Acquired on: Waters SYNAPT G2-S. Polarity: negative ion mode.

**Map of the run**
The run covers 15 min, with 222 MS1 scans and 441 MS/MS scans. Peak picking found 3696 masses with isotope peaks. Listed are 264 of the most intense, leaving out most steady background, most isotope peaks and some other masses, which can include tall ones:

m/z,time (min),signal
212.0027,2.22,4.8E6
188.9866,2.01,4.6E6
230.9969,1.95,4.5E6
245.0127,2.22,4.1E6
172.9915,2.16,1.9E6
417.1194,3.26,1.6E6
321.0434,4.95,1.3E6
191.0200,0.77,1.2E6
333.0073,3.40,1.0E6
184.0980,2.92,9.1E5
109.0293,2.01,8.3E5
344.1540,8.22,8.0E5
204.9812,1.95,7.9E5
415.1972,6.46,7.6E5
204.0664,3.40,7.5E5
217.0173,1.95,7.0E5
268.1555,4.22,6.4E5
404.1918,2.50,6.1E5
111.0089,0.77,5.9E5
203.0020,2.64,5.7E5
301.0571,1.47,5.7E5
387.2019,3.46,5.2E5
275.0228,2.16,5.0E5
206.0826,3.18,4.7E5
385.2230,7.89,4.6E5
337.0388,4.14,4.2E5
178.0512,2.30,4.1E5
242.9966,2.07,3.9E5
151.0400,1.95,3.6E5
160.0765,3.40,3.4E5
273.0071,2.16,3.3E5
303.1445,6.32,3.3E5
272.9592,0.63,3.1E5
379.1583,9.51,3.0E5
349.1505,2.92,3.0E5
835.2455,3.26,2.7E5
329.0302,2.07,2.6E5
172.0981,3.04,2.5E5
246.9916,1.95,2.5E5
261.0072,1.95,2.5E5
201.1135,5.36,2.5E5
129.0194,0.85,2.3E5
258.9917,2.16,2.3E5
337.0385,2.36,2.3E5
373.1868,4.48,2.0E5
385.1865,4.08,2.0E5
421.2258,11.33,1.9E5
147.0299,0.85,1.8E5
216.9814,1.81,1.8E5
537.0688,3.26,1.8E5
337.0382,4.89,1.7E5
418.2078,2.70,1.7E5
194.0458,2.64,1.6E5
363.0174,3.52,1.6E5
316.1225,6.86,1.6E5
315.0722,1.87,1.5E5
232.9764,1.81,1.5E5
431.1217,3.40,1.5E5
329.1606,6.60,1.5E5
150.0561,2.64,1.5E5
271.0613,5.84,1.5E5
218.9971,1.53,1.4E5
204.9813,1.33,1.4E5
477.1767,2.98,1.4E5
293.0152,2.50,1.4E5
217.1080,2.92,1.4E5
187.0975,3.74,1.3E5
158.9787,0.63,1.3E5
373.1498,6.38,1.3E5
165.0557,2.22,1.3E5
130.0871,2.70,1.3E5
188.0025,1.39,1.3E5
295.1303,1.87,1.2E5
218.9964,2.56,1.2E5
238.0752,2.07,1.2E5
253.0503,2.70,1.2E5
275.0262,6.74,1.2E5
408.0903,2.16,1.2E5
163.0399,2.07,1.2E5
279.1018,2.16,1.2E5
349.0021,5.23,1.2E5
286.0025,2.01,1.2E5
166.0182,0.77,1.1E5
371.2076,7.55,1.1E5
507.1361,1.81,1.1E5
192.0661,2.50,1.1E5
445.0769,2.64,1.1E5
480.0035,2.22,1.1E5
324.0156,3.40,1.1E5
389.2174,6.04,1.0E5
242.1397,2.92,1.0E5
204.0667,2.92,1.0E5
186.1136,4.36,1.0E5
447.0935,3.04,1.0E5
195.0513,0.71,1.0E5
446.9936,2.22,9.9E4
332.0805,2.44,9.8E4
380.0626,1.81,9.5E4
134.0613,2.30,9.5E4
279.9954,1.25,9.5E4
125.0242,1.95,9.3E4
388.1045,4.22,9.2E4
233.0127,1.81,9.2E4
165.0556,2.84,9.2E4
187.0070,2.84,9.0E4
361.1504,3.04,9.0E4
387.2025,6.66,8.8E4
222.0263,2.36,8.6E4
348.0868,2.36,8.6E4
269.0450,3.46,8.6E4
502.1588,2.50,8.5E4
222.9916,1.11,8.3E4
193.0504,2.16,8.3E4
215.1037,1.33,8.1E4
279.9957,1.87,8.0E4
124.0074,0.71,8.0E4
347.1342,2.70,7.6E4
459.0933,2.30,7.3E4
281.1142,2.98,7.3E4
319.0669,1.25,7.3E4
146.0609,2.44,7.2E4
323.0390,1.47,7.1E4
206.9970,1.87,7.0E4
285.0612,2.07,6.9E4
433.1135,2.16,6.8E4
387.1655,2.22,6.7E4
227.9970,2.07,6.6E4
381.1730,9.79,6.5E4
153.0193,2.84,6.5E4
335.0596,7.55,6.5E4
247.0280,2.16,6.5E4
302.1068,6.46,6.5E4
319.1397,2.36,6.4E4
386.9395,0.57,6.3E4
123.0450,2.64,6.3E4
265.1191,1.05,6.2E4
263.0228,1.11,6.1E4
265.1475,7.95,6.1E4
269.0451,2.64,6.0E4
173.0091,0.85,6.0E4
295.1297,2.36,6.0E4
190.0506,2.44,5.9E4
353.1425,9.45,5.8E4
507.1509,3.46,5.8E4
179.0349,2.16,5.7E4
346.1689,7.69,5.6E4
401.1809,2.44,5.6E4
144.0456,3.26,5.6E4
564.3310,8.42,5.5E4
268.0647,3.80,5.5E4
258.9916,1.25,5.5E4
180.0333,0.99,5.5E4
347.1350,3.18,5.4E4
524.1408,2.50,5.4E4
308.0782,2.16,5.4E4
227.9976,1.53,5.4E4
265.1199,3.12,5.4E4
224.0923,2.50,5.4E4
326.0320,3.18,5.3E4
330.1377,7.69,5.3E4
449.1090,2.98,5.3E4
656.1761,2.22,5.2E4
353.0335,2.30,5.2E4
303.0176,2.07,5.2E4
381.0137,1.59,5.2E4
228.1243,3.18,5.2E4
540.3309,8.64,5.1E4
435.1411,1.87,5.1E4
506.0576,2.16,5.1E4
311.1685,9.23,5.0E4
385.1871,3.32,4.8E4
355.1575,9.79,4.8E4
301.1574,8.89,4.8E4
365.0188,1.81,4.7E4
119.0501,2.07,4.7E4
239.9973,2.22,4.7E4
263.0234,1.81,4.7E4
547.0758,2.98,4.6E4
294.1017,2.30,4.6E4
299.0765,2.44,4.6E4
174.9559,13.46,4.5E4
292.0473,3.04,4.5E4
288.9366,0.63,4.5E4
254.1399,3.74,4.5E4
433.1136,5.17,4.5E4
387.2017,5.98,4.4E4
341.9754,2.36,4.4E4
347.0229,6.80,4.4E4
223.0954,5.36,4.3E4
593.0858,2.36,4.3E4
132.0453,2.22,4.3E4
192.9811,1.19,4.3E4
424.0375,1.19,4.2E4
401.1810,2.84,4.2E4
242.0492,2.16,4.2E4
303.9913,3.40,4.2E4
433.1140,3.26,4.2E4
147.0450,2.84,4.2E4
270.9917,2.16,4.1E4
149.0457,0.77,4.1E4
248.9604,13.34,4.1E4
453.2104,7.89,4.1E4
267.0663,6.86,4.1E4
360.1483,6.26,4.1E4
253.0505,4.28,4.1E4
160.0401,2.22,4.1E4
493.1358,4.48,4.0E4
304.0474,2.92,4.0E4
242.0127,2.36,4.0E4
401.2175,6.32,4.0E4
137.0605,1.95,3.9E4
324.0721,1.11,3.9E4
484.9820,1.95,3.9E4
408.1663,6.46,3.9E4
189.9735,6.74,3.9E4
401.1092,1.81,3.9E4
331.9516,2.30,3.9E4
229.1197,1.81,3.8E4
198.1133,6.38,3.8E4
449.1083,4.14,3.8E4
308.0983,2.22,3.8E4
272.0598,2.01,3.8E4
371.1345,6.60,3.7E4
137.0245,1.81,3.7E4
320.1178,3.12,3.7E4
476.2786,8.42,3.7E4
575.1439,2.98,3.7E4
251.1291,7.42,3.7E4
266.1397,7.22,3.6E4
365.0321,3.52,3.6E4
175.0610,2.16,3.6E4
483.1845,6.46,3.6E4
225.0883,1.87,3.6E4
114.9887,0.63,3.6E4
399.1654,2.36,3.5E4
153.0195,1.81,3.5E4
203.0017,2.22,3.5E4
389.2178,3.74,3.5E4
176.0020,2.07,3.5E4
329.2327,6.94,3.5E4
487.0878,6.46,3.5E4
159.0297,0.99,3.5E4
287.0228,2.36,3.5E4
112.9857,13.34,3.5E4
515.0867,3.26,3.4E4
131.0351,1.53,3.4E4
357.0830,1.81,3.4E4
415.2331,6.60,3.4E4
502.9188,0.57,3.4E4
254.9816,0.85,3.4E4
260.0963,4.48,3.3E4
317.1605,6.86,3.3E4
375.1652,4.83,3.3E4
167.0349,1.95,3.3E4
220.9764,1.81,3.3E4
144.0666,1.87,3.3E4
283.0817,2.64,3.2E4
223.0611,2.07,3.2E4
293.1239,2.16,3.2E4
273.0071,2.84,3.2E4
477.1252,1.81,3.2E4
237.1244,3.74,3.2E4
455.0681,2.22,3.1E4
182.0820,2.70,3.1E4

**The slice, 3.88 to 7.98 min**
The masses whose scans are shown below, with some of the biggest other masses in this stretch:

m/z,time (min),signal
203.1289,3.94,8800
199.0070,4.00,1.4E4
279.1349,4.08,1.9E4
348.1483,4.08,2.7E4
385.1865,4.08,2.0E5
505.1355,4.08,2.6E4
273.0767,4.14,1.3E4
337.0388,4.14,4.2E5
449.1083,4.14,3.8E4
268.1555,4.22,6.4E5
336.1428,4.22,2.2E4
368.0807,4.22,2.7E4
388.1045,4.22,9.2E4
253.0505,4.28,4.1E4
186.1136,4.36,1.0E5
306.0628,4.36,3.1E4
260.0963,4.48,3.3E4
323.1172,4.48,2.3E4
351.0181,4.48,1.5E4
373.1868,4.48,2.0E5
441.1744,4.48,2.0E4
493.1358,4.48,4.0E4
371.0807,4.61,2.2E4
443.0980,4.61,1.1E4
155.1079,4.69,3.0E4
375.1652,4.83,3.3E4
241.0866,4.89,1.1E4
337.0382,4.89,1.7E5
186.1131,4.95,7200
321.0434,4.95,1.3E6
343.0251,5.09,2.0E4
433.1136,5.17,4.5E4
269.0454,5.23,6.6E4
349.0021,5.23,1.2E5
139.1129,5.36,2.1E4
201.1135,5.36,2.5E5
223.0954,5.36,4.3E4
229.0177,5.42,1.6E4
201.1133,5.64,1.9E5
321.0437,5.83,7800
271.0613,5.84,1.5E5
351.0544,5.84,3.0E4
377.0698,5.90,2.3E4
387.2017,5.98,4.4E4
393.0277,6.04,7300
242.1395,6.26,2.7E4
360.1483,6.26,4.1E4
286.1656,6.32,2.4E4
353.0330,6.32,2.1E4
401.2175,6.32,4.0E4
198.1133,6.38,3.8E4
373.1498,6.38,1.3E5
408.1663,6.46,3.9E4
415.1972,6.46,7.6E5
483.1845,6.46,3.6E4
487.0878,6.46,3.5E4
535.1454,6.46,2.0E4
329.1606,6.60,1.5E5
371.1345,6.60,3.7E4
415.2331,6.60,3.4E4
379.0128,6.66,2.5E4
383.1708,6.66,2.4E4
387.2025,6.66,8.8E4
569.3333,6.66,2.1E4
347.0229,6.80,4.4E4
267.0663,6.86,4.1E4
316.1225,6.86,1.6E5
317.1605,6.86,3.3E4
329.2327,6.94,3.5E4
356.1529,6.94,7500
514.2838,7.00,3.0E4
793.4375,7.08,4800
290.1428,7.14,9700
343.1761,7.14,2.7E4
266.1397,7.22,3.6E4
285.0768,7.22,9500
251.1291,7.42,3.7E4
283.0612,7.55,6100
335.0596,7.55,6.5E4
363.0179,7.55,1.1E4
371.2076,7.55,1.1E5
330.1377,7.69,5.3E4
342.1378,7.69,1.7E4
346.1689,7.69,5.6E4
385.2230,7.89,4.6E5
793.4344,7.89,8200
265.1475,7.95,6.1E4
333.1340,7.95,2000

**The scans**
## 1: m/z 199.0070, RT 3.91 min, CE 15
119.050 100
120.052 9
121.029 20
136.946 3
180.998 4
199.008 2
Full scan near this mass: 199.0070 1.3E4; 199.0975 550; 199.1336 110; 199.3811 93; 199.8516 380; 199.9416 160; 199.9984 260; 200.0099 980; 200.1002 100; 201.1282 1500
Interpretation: Ion C8H7O4S-, likely [M-H]- of C8H8O4S; structure open. Confidence 0.77.
Annotated peaks: 199.008: C8H7O4S- (precursor) | 121.029: C7H5O2- (CH2O2S lost) | 119.050: C8H7O- (SO3 lost)
Ranked candidates for C8H8O4S [M-H]-: 4-vinylphenol sulfate, C=Cc1ccc(OS(=O)(=O)O)cc1 0.17 | something else 0.83

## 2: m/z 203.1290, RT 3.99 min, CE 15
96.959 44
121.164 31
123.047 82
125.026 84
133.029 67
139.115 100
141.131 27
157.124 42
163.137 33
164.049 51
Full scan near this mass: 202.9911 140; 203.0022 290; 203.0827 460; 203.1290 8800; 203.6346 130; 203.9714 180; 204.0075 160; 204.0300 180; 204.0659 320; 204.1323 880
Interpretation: Tentative composition C10H19O4-. Some main peaks are unassigned, so the spectrum may be mixed.

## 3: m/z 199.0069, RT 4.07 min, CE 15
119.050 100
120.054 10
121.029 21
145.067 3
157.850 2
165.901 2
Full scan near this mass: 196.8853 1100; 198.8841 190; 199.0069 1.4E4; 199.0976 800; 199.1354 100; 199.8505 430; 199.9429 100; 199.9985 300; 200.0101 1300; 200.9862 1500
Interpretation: Ion C8H7O4S-, likely [M-H]- of C8H8O4S; structure open. Confidence 0.78.
Annotated peaks: 121.029: C7H5O2- (CH2O2S lost) | 119.050: C8H7O- (SO3 lost)
Ranked candidates for C8H8O4S [M-H]-: 4-vinylphenol sulfate, C=Cc1ccc(OS(=O)(=O)O)cc1 0.17 | something else 0.83

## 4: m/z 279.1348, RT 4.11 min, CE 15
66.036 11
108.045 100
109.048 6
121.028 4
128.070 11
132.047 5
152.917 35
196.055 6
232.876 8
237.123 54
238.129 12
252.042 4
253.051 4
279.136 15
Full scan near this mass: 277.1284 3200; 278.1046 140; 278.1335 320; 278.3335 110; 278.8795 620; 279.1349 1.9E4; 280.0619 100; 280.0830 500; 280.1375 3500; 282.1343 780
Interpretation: Mass differences fit C2H2O to 237.123.

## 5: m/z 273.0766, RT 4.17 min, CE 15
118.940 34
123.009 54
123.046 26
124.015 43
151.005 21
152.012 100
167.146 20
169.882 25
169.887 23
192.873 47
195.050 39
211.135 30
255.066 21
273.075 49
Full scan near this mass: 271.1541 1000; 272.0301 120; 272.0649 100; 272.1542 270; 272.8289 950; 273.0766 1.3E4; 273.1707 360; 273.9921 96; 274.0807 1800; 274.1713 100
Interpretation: Tentative composition C15H13O5-. Some main peaks are unassigned, so the spectrum may be mixed.

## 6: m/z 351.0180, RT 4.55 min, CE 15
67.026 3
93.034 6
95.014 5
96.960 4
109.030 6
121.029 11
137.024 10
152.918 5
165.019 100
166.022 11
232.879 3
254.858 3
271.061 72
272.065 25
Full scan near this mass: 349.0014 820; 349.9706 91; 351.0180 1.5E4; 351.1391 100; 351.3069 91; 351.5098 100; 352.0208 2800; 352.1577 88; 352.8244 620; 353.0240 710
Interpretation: Ion C15H11O8S-, likely [M-H]- of C15H12O8S; structure open. Confidence 0.96.
Annotated peaks: 271.061: C15H11O5- (SO3 lost) | 165.019: C8H5O4- (C7H6O4S lost) | 137.024: C7H5O3- | 121.029: C7H5O2- | 109.030: C6H5O2- | 95.014: C5H3O2- | 93.034: C6H5O-
Ranked candidates for C15H12O8S [M-H]-: O=C1c2c(O)cc(O)cc2OCC1c1ccc(OS(=O)(=O)O)cc1 (in silico) 0.09 | O=C1c2c(O)cc(OS(=O)(=O)O)cc2OCC1c1ccc(O)cc1 (in silico) 0.05 | something else 0.86

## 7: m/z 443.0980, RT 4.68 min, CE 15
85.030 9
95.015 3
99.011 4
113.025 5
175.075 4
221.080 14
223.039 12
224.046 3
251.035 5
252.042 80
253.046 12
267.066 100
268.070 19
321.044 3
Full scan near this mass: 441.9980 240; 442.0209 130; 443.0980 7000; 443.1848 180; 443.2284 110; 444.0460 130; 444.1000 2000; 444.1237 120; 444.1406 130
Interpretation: Ion C22H19O10-, likely [M-H]- of C22H20O10; structure open. Confidence 0.93.
Annotated peaks: 267.066: C16H11O4- (C6H8O6 lost) | 221.080: C12H13O4- | 113.025: C5H5O3- | 85.030: C4H5O2-
Ranked candidates for C22H20O10 [M-H]-: Formononetin 7-O-glucuronide, COc1ccc(-c2coc3cc(OC4OC(C(=O)O)C(O)C(O)C4O)ccc3c2=O)cc1 0.46 | something else 0.54

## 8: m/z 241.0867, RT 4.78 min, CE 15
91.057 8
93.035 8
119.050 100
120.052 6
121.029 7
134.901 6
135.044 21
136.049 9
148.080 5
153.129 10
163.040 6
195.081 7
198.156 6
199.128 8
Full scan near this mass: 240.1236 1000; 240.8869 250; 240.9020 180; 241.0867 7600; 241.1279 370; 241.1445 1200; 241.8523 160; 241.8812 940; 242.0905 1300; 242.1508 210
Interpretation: Ion formula C15H13O3-; adduct and structure open. Confidence 1.00.
Annotated peaks: 195.081: C14H11O- (CH2O2 lost) | 163.040: C9H7O3- (C6H6 lost) | 135.044: C8H7O2- (C7H6O lost) | 121.029: C7H5O2- (C8H8O lost) | 119.050: C8H7O- (C7H6O2 lost) | 93.035: C6H5O- (C9H8O2 lost) | 91.057: C7H7- (C8H6O3 lost)

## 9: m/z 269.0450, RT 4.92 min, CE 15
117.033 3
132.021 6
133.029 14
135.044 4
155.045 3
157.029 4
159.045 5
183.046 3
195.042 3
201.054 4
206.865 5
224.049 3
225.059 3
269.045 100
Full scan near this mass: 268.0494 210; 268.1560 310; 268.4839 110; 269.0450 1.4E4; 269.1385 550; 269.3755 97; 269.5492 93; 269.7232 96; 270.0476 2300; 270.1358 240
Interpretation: Ion formula C15H9O5-; adduct and structure open.

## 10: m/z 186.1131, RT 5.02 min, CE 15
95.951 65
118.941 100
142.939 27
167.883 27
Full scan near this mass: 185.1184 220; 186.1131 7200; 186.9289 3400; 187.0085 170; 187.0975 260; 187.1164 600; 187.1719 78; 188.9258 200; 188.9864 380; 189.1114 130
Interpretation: Tentative composition C9H16NO3-. This scan alone may not settle the call. Some main peaks are unassigned, so the spectrum may be mixed.

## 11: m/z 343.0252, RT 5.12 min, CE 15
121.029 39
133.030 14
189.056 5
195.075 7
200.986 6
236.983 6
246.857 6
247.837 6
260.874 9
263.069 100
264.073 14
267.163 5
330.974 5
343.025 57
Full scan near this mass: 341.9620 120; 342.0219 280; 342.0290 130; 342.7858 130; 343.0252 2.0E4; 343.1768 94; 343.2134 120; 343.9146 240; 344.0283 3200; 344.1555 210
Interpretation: Tentative composition C15H12NaO6S-. Another ion of the same compound would help confirm this. Confidence 0.82.
Annotated peaks: 343.025: C15H12NaO6S- (precursor) | 263.069: C15H12NaO3- (SO3 lost) | 200.986: C7H5O5S- (C8H7NaO lost) | 189.056: C11H9O3- (C4H3NaO3S lost) | 133.030: C8H5O2- | 121.029: C7H5O2-

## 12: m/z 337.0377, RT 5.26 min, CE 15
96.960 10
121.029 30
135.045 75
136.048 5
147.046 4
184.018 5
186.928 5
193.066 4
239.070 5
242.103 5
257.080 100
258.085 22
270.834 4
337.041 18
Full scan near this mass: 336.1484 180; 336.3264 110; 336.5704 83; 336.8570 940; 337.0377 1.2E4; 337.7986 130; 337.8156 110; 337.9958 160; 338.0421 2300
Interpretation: Ion C15H13O7S-, likely [M-H]- of C15H14O7S; structure open. Confidence 0.91.
Annotated peaks: 337.041: C15H13O7S- (precursor) | 257.080: C15H13O4- (SO3 lost) | 239.070: C15H11O3- (H2O4S lost) | 135.045: C8H7O2- | 121.029: C7H5O2- | 96.960: HO4S-

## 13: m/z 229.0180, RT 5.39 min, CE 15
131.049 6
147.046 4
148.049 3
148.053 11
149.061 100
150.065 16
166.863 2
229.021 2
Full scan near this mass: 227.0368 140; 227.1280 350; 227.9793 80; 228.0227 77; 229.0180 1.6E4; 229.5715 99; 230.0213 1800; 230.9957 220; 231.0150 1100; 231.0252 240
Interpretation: Ion C9H9O5S-, likely [M-H]- of C9H10O5S; structure open. Confidence 0.98.
Annotated peaks: 149.061: C9H9O2- (SO3 lost) | 147.046: C9H7O2- (H2O3S lost) | 131.049: C9H7O- (H2O4S lost)
Ranked candidates for C9H10O5S [M-H]-: [2-hydroxy-5-(prop-2-en-1-yl)phenyl]oxidanesulfonic acid, C=CCc1ccc(O)c(OS(=O)(=O)O)c1 0.28 | 4-allylpyrocatechol sulfate, C=CCc1ccc(OS(=O)(=O)O)c(O)c1 0.14 | something else 0.58

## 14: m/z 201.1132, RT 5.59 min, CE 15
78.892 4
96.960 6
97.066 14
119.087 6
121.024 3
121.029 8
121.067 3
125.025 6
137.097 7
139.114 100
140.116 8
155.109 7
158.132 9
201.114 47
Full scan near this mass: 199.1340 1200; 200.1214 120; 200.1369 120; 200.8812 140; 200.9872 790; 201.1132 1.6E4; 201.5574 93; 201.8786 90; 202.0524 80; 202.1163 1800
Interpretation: Ion formula C10H17O4-; adduct and structure open. Confidence 1.00.
Annotated peaks: 201.114: C10H17O4- (precursor) | 155.109: C9H15O2- (CH2O2 lost) | 139.114: C9H15O- (CH2O3 lost) | 137.097: C9H13O- (CH2O2 + H2O lost) | 121.029: C7H5O2- | 119.087: C9H11- | 97.066: C6H9O- (C4H8O3 lost)

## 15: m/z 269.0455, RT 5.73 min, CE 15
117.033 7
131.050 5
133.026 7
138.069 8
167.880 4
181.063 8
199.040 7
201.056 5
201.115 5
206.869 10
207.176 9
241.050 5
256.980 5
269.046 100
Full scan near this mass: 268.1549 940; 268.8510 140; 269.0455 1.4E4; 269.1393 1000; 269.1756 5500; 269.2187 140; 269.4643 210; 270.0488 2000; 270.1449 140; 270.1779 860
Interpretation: Tentative composition C15H9O5-.

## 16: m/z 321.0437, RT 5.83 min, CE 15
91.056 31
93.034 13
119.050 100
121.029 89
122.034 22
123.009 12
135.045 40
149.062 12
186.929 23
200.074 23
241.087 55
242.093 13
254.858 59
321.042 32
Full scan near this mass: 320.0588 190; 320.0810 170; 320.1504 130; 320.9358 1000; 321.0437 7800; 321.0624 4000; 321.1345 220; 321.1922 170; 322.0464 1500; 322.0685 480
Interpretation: Ion C15H13O6S-, likely [M-H]- of C15H14O6S; structure open. Confidence 0.75.
Annotated peaks: 321.042: C15H13O6S- (precursor) | 241.087: C15H13O3- (SO3 lost) | 149.062: C9H9O2- (C6H4O4S lost) | 135.045: C8H7O2- (C7H6O4S lost) | 121.029: C7H5O2- | 119.050: C8H7O- | 93.034: C6H5O- | 91.056: C7H7-

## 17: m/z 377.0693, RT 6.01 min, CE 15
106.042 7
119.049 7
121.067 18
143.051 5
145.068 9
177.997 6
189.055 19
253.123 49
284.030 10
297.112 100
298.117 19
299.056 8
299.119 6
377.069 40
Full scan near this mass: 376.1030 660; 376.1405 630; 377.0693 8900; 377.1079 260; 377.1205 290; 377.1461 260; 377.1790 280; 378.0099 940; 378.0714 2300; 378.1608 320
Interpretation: Ion C18H17O7S-, likely [M-H]- of C18H18O7S; structure open. This scan alone may not settle the call. Confidence 0.92.
Annotated peaks: 377.069: C18H17O7S- (precursor) | 299.056: C16H11O6- (C2H6OS lost) | 297.112: C18H17O4- (SO3 lost) | 253.123: C17H17O2- (CO5S lost) | 189.055: C11H9O3- (C7H8O4S lost) | 143.051: C10H7O- | 121.067: C8H9O- | 119.049: C8H7O-
Ranked candidates for C18H18O7S [M-H]-: Enterolactone 3''-sulfate, O=C1OCC(Cc2cccc(OS(=O)(=O)O)c2)C1Cc1cccc(O)c1 0.35 | Enterolactone 3'-sulfate, O=C1OCC(Cc2cccc(O)c2)C1Cc1cccc(OS(=O)(=O)O)c1 0.30 | something else 0.35

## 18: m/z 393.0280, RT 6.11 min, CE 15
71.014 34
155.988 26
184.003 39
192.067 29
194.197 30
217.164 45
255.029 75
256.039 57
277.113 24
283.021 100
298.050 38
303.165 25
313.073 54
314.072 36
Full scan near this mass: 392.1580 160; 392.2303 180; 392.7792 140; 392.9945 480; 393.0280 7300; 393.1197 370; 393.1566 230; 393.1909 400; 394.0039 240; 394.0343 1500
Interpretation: Tentative composition C17H13O9S-.

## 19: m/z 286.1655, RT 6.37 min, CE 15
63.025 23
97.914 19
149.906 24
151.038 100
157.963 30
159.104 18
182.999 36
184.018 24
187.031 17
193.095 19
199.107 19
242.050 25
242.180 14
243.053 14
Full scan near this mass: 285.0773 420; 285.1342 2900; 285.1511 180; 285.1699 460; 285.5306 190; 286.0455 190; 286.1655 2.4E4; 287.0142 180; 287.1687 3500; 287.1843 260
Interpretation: Not annotated.

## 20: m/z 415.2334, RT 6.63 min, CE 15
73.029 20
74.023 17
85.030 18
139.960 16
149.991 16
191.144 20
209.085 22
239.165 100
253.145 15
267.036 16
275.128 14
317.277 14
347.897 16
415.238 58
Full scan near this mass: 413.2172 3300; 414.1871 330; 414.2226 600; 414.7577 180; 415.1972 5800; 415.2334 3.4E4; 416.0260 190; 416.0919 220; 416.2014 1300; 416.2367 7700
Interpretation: Tentative composition C21H35O8-. Confidence 0.56.
Annotated peaks: 415.238: C21H35O8- (precursor) | 253.145: C14H21O4- (C7H14O4 lost) | 239.165: C14H23O3- (C7H12O5 lost) | 191.144: C13H19O- | 85.030: C4H5O2- | 73.029: C3H5O2-

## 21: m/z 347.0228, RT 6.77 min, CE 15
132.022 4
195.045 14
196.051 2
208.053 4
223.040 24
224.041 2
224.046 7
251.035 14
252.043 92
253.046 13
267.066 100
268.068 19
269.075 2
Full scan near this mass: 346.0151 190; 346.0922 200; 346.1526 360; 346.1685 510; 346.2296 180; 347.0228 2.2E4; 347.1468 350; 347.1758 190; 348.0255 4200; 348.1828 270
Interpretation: Tentatively Formononetin 7-sulfate, COc1ccc(-c2coc3cc(OS(=O)(=O)O)ccc3c2=O)cc1 (C16H12O7S, [M-H]-). Confidence 0.60.
Annotated peaks: 267.066: C16H11O4- (SO3 lost) | 195.045: C13H7O2- (C3H4O5S lost)
Ranked candidates for C16H12O7S [M-H]-: Formononetin 7-sulfate, COc1ccc(-c2coc3cc(OS(=O)(=O)O)ccc3c2=O)cc1 0.60 | something else 0.40

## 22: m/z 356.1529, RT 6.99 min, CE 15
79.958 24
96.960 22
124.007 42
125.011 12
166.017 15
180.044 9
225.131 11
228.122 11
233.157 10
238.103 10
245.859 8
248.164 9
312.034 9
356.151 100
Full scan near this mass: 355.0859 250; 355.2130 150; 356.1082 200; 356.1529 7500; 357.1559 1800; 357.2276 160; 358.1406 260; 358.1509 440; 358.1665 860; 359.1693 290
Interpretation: Tentative formulas, best first: C17H26NO5S-, score 0.23.

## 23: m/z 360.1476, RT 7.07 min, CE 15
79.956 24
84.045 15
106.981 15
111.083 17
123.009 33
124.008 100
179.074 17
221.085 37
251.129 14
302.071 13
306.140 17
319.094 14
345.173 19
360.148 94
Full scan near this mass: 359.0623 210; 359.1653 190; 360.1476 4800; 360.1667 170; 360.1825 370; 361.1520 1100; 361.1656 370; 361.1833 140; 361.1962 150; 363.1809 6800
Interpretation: Tentative formulas, best first: C16H26NO6S-, score 0.69. If right, neutral C16H27NO6S, [M-H]-. If C16H26NO6S-: assigned ions: 306.140 C13H24NO5S-, 302.071 C12H16NO6S-, 251.129 C14H19O4-, 221.085 C9H17O4S-, 179.074 C7H15O3S-, 124.008 C2H6NO3S-, 111.083 C7H11O-, 106.981 C2H3O3S-, 84.045 C4H6NO-.

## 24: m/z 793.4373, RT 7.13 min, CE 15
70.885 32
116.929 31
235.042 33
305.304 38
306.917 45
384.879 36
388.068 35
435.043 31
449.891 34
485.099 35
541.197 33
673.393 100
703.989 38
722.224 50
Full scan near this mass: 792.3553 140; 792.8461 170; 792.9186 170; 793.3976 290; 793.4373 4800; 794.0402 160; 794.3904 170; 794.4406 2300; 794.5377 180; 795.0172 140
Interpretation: Tentative composition C42H65O14-. Some main peaks are unassigned, so the spectrum may be mixed.

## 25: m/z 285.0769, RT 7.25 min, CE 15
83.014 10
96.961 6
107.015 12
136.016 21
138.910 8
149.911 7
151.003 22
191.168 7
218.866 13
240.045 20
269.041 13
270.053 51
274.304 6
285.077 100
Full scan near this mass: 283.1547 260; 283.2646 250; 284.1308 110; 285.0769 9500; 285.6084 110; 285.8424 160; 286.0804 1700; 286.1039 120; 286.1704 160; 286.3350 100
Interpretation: Ion C16H13O5-, likely [M-H]- of C16H14O5; structure open. Confidence 0.81.
Annotated peaks: 285.077: C16H13O5- (precursor) | 83.014: C4H3O2-

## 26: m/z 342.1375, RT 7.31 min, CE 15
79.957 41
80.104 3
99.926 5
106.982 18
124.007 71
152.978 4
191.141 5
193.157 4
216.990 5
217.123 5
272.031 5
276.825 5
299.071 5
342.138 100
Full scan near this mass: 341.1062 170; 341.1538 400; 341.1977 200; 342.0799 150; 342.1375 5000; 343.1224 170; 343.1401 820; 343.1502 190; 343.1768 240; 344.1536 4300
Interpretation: Tentative formulas, best first: C16H24NO5S-, score 0.28.

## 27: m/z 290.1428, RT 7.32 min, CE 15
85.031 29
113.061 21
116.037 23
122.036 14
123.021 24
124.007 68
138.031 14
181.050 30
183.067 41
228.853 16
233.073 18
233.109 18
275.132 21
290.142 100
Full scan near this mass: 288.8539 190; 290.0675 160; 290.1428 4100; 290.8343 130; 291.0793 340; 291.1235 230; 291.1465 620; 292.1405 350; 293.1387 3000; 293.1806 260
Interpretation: Tentative formulas, best first: C13H24NO4S-, score 0.18.

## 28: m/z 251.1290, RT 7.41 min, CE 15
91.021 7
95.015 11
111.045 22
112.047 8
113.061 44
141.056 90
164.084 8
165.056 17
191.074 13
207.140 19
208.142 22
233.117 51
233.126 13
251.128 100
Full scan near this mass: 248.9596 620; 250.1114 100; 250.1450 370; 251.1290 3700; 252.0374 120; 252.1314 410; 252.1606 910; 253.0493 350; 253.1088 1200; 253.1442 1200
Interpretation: Tentative composition C14H19O4-. Confidence 0.81.
Annotated peaks: 251.128: C14H19O4- (precursor) | 233.117: C14H17O3- (H2O lost) | 207.140: C13H19O2- (CO2 lost) | 165.056: C9H9O3- (C5H10O lost) | 141.056: C7H9O3- (C7H10O lost) | 113.061: C6H9O2- (C8H10O2 lost) | 111.045: C6H7O2- (C8H12O2 lost) | 95.015: C5H3O2- (C9H16O2 lost)

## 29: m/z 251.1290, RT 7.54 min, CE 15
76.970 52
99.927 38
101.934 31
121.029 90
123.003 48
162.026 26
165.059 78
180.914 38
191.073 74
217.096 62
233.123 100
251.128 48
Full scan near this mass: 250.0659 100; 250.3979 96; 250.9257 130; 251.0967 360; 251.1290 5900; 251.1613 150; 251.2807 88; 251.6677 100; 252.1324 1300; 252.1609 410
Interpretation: Tentative composition C14H19O4-. This scan alone may not settle the call. Some main peaks are unassigned, so the spectrum may be mixed.

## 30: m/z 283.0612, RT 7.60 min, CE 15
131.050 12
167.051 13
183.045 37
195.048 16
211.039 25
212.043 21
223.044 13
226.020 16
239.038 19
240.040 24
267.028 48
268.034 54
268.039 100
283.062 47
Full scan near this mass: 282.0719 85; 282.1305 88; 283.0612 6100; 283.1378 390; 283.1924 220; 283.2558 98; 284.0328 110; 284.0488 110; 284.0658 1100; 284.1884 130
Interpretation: Ion formula C16H11O5-; adduct and structure open. Confidence 0.99. Likely class: Isoflavonoids.
Annotated peaks: 283.062: C16H11O5- (precursor) | 211.039: C13H7O3- (C3H4O2 lost) | 183.045: C12H7O2- (C4H4O3 lost) | 167.051: C12H7O- (C4H4O4 lost) | 131.050: C9H7O- (C7H4O4 lost)

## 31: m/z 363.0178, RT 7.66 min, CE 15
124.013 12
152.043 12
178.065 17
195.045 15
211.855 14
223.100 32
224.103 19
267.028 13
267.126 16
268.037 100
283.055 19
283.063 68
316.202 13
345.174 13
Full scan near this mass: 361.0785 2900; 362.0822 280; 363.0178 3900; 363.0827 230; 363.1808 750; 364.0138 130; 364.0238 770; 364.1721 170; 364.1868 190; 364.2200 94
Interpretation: Tentative composition C16H11O8S-.

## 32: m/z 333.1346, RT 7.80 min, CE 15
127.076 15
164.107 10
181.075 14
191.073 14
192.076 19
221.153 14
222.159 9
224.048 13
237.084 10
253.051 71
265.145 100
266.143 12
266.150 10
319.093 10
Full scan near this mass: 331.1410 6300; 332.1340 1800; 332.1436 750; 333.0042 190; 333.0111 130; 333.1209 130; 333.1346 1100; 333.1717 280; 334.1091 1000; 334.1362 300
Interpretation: Tentative composition C16H22NaO6-. Another ion of the same compound would help confirm this. Confidence 0.62. The spectrum may be mixed.
Annotated peaks: 265.145: C15H21O4- (CHNaO2 lost) | 191.073: C11H11O3- (C5H11NaO3 lost) | 127.076: C7H11O2-

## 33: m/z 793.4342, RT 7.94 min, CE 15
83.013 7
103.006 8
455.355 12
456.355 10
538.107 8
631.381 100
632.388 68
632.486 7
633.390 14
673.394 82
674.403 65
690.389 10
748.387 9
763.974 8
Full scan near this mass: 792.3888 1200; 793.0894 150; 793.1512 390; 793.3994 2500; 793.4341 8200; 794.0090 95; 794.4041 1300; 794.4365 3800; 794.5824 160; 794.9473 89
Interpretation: Tentative composition C42H65O14-. Confidence 0.57.
Annotated peaks: 673.394: C38H57O10- (C4H8O4 lost) | 631.381: C36H55O9- (C6H10O5 lost) | 455.355: C30H47O3- | 83.013: C4H3O2-

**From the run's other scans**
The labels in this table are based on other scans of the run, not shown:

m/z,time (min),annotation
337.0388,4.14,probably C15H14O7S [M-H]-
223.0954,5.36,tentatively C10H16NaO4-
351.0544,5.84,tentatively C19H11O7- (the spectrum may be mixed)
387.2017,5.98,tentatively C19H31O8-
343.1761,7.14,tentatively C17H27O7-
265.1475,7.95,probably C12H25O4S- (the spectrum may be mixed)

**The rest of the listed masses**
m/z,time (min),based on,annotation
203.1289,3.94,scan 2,tentatively C10H19O4- (the spectrum may be mixed)
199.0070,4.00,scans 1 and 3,probably C8H8O4S [M-H]-
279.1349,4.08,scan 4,unlabelled
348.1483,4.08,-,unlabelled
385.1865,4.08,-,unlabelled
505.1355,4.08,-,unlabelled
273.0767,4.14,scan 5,tentatively C15H13O5- (the spectrum may be mixed)
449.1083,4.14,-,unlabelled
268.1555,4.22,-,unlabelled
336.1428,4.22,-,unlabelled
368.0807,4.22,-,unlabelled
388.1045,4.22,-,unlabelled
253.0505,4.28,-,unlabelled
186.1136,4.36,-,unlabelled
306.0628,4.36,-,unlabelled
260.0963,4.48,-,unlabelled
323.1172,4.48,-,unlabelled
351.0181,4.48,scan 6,probably C15H12O8S [M-H]-
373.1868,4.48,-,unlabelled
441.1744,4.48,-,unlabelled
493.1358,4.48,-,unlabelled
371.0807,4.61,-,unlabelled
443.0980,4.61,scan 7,probably C22H20O10 [M-H]-
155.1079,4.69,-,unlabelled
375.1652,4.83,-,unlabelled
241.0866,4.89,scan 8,C15H13O3-
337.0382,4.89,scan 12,probably C15H14O7S [M-H]-
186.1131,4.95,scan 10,tentatively C9H16NO3- (the spectrum may be mixed)
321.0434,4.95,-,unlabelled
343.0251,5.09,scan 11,tentatively C15H12NaO6S-
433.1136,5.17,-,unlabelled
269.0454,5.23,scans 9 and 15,probably C15H9O5-
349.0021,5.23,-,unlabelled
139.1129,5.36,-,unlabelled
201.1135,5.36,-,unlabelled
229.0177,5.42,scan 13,probably C9H10O5S [M-H]-
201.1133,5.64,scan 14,C10H17O4-
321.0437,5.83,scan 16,probably C15H14O6S [M-H]-
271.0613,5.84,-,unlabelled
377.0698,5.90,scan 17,probably C18H18O7S [M-H]-
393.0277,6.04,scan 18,tentatively C17H13O9S-
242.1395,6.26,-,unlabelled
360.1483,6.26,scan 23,unlabelled
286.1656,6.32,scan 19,unlabelled
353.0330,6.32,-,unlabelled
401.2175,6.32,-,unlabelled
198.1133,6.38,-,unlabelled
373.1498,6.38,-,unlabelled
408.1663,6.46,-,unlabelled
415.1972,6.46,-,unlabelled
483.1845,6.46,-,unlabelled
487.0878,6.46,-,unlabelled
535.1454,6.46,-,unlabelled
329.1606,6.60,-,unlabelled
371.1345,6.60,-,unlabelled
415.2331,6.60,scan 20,tentatively C21H35O8-
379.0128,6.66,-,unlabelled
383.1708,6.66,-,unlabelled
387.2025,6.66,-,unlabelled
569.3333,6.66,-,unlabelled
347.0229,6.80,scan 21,"tentatively Formononetin 7-sulfate, C16H12O7S [M-H]-"
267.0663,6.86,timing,probably an in-source fragment of the molecule that gives 347.0229 (tentatively Formononetin 7-sulfate)
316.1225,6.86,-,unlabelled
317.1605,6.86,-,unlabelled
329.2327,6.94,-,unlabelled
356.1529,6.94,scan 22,unlabelled
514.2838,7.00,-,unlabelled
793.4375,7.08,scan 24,tentatively C42H65O14- (the spectrum may be mixed)
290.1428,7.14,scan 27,unlabelled
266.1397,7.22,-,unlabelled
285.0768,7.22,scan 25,probably C16H14O5 [M-H]-
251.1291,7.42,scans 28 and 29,tentatively C14H19O4-
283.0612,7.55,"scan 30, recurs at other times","C16H11O5- (perhaps background, or a peak's tail)"
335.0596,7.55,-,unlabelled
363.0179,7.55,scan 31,tentatively C16H11O8S-
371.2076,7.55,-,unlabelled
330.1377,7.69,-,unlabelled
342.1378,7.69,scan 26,unlabelled
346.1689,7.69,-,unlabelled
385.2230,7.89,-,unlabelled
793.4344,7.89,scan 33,tentatively C42H65O14-
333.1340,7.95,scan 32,tentatively C16H22NaO6- (the spectrum may be mixed)

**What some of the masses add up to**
- At 6.80 min, 2 masses probably come from one molecule, tentatively Formononetin 7-sulfate (C16H12O7S): 347.0229 [M-H]- and 267.0663 fragment.